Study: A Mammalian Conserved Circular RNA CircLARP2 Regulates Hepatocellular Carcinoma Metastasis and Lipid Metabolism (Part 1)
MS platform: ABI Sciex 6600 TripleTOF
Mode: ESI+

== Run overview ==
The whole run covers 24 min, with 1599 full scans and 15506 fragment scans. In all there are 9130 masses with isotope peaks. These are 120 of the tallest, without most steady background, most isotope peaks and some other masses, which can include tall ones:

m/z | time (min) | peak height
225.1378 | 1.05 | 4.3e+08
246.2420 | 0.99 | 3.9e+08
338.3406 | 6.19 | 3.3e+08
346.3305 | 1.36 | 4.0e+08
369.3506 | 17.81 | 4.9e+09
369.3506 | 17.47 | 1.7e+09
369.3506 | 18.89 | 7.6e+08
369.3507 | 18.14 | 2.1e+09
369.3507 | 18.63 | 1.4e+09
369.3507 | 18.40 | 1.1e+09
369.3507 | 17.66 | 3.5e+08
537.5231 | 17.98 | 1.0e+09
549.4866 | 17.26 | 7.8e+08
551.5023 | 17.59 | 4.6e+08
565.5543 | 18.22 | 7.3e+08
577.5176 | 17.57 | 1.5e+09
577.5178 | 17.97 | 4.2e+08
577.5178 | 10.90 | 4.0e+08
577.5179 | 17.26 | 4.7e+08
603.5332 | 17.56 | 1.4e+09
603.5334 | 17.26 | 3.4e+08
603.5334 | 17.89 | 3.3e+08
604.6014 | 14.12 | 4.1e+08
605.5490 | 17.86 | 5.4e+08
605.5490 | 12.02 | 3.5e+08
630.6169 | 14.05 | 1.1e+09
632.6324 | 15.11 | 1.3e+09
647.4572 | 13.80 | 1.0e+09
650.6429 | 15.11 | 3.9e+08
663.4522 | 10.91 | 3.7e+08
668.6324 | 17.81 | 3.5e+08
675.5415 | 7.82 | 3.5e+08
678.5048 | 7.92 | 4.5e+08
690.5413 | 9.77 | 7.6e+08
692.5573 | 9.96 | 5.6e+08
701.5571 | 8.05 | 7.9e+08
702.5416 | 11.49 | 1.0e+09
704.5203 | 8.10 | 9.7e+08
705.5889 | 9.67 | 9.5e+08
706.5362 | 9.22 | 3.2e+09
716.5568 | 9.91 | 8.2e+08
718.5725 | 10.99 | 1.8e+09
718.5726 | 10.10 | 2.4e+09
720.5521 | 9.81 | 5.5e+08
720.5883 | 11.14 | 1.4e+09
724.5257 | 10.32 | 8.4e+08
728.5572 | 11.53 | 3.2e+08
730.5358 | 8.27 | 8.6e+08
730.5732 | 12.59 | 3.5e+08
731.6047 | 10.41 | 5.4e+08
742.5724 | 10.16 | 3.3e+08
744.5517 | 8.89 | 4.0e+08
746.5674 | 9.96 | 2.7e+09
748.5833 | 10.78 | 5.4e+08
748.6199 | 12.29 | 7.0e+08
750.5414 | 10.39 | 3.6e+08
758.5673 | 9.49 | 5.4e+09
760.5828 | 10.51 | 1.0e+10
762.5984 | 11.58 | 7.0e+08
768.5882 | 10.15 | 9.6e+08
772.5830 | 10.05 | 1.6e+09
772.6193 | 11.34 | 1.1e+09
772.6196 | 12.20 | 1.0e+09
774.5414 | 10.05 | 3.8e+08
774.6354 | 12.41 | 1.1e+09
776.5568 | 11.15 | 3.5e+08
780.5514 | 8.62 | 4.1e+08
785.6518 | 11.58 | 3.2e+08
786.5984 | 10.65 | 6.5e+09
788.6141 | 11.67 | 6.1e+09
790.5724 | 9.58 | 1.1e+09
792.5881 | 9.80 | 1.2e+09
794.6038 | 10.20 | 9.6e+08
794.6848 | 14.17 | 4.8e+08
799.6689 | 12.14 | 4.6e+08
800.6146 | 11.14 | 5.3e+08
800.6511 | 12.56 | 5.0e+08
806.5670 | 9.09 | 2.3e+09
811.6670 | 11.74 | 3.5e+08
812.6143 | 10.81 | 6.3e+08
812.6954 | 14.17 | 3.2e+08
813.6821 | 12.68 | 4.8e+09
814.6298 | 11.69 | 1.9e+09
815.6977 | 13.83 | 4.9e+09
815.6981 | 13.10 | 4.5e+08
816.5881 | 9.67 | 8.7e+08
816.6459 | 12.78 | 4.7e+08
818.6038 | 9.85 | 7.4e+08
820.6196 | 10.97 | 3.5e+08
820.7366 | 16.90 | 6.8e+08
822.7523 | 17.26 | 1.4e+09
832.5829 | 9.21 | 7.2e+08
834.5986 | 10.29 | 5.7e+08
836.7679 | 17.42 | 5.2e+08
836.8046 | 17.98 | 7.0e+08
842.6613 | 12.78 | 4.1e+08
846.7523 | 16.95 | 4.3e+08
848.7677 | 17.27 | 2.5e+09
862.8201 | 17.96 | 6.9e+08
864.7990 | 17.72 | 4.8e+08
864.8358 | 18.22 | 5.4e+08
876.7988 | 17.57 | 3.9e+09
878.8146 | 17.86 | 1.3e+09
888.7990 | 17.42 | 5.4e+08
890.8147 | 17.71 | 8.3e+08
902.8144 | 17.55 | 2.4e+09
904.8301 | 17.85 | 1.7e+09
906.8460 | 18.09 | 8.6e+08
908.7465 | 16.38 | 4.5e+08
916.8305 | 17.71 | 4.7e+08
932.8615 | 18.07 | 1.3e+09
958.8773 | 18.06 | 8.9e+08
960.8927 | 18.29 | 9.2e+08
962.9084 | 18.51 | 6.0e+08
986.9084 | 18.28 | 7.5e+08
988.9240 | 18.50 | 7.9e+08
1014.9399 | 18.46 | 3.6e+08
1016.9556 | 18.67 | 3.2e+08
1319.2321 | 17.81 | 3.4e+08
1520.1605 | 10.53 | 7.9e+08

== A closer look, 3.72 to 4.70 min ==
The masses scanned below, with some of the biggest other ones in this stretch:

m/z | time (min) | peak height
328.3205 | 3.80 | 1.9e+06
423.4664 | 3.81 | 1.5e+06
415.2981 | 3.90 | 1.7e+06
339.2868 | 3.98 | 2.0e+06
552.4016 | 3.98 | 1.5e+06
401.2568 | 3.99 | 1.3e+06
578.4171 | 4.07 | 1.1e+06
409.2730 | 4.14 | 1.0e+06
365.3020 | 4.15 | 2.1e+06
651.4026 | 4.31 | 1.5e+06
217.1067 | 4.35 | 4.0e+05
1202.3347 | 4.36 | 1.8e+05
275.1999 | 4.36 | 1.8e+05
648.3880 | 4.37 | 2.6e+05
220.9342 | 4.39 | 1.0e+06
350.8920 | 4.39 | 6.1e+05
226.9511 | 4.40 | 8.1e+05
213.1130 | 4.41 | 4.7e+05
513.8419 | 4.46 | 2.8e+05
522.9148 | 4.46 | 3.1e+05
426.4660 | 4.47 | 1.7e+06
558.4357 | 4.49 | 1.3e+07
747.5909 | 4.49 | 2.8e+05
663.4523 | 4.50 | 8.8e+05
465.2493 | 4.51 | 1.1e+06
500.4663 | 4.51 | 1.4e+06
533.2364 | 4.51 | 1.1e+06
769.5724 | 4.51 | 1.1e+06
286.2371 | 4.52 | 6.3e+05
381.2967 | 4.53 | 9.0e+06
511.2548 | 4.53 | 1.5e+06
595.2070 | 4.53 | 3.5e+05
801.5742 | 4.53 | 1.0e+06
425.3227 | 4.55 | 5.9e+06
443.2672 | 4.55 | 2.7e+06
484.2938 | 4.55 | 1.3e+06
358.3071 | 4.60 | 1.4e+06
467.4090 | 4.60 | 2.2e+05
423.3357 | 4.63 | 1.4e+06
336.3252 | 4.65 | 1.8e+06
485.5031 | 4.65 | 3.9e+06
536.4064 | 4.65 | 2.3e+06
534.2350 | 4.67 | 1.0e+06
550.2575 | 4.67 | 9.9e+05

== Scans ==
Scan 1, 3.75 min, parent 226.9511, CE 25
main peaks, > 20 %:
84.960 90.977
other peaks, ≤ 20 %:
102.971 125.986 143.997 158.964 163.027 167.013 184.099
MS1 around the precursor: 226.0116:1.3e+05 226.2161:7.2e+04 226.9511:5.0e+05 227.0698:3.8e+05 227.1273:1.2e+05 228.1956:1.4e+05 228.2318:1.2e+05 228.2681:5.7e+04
Likely salt cluster ion. Confidence 0.80. The spectrum may be mixed.

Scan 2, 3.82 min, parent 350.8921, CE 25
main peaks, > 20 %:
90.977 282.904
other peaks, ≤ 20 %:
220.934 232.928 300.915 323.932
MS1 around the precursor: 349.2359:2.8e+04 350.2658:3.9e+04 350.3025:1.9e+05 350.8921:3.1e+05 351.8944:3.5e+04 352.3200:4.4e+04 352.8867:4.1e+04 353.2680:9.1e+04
Likely inorganic or metal-containing ion. Confidence 0.80.

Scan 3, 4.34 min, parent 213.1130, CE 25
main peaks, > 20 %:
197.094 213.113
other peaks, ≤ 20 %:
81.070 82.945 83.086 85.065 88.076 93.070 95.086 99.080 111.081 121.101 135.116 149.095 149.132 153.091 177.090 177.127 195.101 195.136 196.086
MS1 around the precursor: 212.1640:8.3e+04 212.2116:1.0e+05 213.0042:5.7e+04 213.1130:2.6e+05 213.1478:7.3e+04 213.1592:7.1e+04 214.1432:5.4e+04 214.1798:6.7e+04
Likely formula C12H12N4 ([M+H]+, ion C12H13N4+). Confidence 0.85.
Fragment ions: 81.070 = C6H9+; 93.070 = C7H9+; 196.086 = C12H10N3+ loss of NH3; 197.094 = C12H11N3+•; 213.113 = C12H13N4+ precursor
Ranked candidates for C12H12N4 [M+H]+: 13% carbazole-3,6,9-triamine, Nc1ccc2c(c1)c1cc(N)ccc1n2N; 10% carbazole-2,7,9-triamine, Nc1ccc2c3ccc(N)cc3n(N)c2c1; 5% 5,10-dihydrophenazine-2,8-diamine, Nc1ccc2c(c1)Nc1cc(N)ccc1N2; 5% biphenylene-2,3,6,7-tetramine, Nc1cc2c(cc1N)-c1cc(N)c(N)cc1-2; 67% none of these

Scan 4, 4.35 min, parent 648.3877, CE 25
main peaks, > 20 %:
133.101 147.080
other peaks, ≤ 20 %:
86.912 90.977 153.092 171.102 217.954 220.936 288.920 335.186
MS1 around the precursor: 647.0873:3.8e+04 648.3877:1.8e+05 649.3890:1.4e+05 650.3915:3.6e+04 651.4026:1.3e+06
Ion formula probably C39H54NO7+. Confidence 0.55.
Fragment ions: 133.101 = C10H13+; 147.080 = C10H11O+; 153.092 = C9H13O2+; 171.102 = C9H15O3+; 335.186 = C19H27O5+

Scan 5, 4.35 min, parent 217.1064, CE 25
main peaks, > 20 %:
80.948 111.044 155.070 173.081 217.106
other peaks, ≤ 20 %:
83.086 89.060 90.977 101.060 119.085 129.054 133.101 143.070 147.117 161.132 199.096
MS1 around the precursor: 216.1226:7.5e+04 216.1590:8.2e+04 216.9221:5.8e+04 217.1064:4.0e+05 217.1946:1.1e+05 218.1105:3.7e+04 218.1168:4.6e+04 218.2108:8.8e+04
Likely formula C10H16O5 ([M+H]+, ion C10H17O5+). Confidence 0.79.
Fragment ions: 83.086 = C6H11+; 89.060 = C4H9O2+; 101.060 = C5H9O2+; 111.044 = C6H7O2+; 119.085 = C9H11+; 129.054 = C6H9O3+ loss of C4H8O2; 143.070 = C7H11O3+ loss of C3H6O2; 155.070 = C8H11O3+ loss of C2H6O2; 173.081 = C8H13O4+ loss of C2H4O; 199.096 = C10H15O4+ loss of H2O; 217.106 = C10H17O5+ precursor
Ranked candidates: 29% Lactone G (AA-DEG), O=C1CCCCC(=O)OCCOCCO1 as [M+H]+; 5% bis(2-hydroxyethyl) hexanedioate, O=C(CCCCC(=O)OCCO)OCCO as [M+H-H2O]+; 66% none of these

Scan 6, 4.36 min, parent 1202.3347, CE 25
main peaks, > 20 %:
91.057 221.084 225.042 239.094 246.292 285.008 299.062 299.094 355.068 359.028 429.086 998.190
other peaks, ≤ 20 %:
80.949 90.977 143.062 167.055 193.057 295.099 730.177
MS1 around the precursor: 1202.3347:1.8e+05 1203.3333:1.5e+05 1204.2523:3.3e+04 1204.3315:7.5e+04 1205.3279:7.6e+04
Likely siloxane background ion. Confidence 0.95.

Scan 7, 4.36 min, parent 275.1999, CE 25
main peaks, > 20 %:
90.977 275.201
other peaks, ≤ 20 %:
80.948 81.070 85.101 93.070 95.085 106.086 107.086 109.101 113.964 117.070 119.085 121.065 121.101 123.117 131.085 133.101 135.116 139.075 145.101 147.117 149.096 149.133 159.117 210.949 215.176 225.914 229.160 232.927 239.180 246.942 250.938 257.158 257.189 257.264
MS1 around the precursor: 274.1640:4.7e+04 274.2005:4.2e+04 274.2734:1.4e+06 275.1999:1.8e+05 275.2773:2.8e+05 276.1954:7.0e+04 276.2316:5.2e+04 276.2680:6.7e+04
Ion formula C18H27O2+; adduct and structure open. Confidence 1.00. The spectrum may be mixed.
Fragment ions: 81.070 = C6H9+; 85.101 = C6H13+; 93.070 = C7H9+; 95.085 = C7H11+; 107.086 = C8H11+; 109.101 = C8H13+; 117.070 = C9H9+; 119.085 = C9H11+; 121.065 = C8H9O+; 121.101 = C9H13+; 123.117 = C9H15+; 131.085 = C10H11+; 133.101 = C10H13+; 135.116 = C10H15+; 139.075 = C8H11O2+; 145.101 = C11H13+; 147.117 = C11H15+; 149.096 = C10H13O+; 149.133 = C11H17+; 159.117 = C12H15+; 229.160 = C16H21O+ loss of C2H6O; 239.180 = C18H23+ loss of 2 H2O; 275.201 = C18H27O2+ precursor

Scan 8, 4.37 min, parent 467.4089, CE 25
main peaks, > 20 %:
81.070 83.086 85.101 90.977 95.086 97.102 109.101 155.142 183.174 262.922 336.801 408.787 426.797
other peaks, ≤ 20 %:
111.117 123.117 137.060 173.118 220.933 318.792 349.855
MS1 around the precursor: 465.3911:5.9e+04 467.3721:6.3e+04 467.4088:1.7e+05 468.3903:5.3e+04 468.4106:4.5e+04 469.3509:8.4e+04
Tentative formulas, best first: C29H55O4+, score 0.71. The first would be C29H54O4 as [M+H]+. Assuming C29H55O4+: assigned product ions: 183.174 C12H23O+, 173.118 C9H17O3+, 155.142 C10H19O+, 137.060 C8H9O2+, 123.117 C9H15+, 111.117 C8H15+, 109.101 C8H13+, 97.102 C7H13+, 95.086 C7H11+, 85.101 C6H13+, 83.086 C6H11+, 81.070 C6H9+.

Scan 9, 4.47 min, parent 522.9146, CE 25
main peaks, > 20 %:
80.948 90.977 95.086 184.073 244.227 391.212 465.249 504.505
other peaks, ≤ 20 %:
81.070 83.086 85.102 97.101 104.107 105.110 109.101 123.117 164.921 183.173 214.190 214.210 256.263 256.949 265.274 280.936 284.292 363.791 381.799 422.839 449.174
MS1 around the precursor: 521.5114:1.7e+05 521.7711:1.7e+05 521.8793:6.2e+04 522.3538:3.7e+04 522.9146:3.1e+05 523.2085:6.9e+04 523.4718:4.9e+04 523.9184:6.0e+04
Low-mass fragments fit 123.117 C9H15+, 109.101 C8H13+, 104.107 C5H14NO+, 97.101 C7H13+, 95.086 C7H11+, 85.102 C6H13+, 83.086 C6H11+, 81.070 C6H9+.

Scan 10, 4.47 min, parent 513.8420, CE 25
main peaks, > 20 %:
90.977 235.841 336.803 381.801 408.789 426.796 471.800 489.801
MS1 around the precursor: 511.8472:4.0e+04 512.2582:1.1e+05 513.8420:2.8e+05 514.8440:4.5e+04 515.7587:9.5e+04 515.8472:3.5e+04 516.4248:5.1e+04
Likely inorganic or metal-containing ion. Confidence 0.80.

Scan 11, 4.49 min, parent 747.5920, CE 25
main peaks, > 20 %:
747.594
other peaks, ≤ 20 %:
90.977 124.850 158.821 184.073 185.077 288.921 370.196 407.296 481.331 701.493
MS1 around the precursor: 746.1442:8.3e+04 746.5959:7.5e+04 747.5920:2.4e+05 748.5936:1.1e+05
Tentative formulas, best first: C49H79O5+, score 0.15.

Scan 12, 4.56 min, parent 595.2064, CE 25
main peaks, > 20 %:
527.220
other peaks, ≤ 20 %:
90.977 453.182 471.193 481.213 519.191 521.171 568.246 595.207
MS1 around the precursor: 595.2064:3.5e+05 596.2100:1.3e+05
Tentative formulas, best first: C34H31N2O8+, score 0.41.

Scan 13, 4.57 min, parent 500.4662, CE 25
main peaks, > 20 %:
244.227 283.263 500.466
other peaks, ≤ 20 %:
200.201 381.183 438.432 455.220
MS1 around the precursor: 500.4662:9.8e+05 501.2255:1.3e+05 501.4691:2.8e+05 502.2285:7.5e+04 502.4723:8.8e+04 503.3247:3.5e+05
Ion formula probably C30H62NO4+. Confidence 0.74.
Fragment ions: 200.201 = C12H26NO+; 244.227 = C14H30NO2+; 283.263 = C18H35O2+; 438.432 = C28H56NO2+ loss of C2H6O2; 500.466 = C30H62NO4+ precursor

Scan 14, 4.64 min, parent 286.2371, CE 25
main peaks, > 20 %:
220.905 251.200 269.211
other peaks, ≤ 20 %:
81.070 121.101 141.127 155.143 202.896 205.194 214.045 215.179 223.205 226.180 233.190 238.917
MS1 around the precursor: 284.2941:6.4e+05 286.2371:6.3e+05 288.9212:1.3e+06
Likely formula C16H28O3 ([M+NH4]+, ion C16H32NO3+). Confidence 0.84.
Fragment ions: 81.070 = C6H9+; 121.101 = C9H13+; 141.127 = C9H17O+; 155.143 = C10H19O+; 205.194 = C15H25+; 215.179 = C16H23+; 223.205 = C15H27O+ loss of CH5NO2; 226.180 = C13H24NO2+ loss of C3H8O; 233.190 = C16H25O+ loss of 2 H2O + NH3; 251.200 = C16H27O2+ loss of H2O + NH3; 269.211 = C16H29O3+ loss of NH3

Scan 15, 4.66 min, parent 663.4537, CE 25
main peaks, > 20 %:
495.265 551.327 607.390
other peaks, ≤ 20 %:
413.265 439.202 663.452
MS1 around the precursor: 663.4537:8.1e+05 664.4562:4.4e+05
C42H63O4P, seen as [M+H]+. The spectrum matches Tris(2,4-di-tert-butylphenyl)phosphate, CC(C)(C)c1ccc(OP(=O)(Oc2ccc(C(C)(C)C)cc2C(C)(C)C)Oc2ccc(C(C)(C)C)cc2C(C)(C)C)c(C(C)(C)C)c1 (MSI level 2). Compound class: Organic acids and derivatives / Organic phosphoric acids and derivatives.
Fragment ions: 439.202 = C26H32O4P+; 495.265 = C30H40O4P+; 551.327 = C34H48O4P+; 607.390 = C38H56O4P+ loss of C4H8; 663.452 = C42H64O4P+ precursor

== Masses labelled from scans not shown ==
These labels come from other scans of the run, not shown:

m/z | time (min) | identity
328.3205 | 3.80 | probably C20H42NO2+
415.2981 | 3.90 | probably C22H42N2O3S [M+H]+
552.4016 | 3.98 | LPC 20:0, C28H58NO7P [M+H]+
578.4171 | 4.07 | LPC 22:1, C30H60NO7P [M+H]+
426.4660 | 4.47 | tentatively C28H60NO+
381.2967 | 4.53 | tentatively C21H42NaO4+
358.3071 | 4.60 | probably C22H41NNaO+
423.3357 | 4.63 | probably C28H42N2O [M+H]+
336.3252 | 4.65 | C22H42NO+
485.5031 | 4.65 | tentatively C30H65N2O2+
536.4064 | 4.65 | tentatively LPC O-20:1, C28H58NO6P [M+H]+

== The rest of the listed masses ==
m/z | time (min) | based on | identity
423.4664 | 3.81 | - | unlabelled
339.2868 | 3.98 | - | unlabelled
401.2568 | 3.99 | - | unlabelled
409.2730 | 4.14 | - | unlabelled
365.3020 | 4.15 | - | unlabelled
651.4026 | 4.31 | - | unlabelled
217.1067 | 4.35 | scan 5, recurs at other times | probably C10H16O5 [M+H]+ (perhaps background, or a peak's tail)
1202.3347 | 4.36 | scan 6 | probably a siloxane background ion
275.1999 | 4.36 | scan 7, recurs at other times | C18H27O2+ (the spectrum may be mixed) (perhaps background, or a peak's tail)
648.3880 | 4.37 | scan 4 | tentatively C39H54NO7+
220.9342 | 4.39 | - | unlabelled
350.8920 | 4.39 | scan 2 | probably an inorganic or metal-containing ion
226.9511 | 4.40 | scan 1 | probably a salt cluster ion
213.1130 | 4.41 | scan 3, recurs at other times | probably C12H12N4 [M+H]+ (perhaps background, or a peak's tail)
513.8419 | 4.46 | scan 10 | probably an inorganic or metal-containing ion
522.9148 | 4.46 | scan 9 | unlabelled
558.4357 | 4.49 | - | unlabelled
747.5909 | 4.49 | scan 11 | unlabelled
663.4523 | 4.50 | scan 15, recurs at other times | putatively Tris(2,4-di-tert-butylphenyl)phosphate, C42H63O4P [M+H]+, usually a lab contaminant (perhaps background, or a peak's tail)
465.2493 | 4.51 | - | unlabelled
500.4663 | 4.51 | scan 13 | tentatively C30H62NO4+
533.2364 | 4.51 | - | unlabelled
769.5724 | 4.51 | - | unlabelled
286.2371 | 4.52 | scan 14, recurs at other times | probably C16H28O3 [M+NH4]+ (perhaps background, or a peak's tail)
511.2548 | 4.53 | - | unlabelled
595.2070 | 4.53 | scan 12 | unlabelled
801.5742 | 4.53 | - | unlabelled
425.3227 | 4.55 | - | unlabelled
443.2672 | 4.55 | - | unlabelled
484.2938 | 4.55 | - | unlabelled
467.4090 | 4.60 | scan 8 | unlabelled
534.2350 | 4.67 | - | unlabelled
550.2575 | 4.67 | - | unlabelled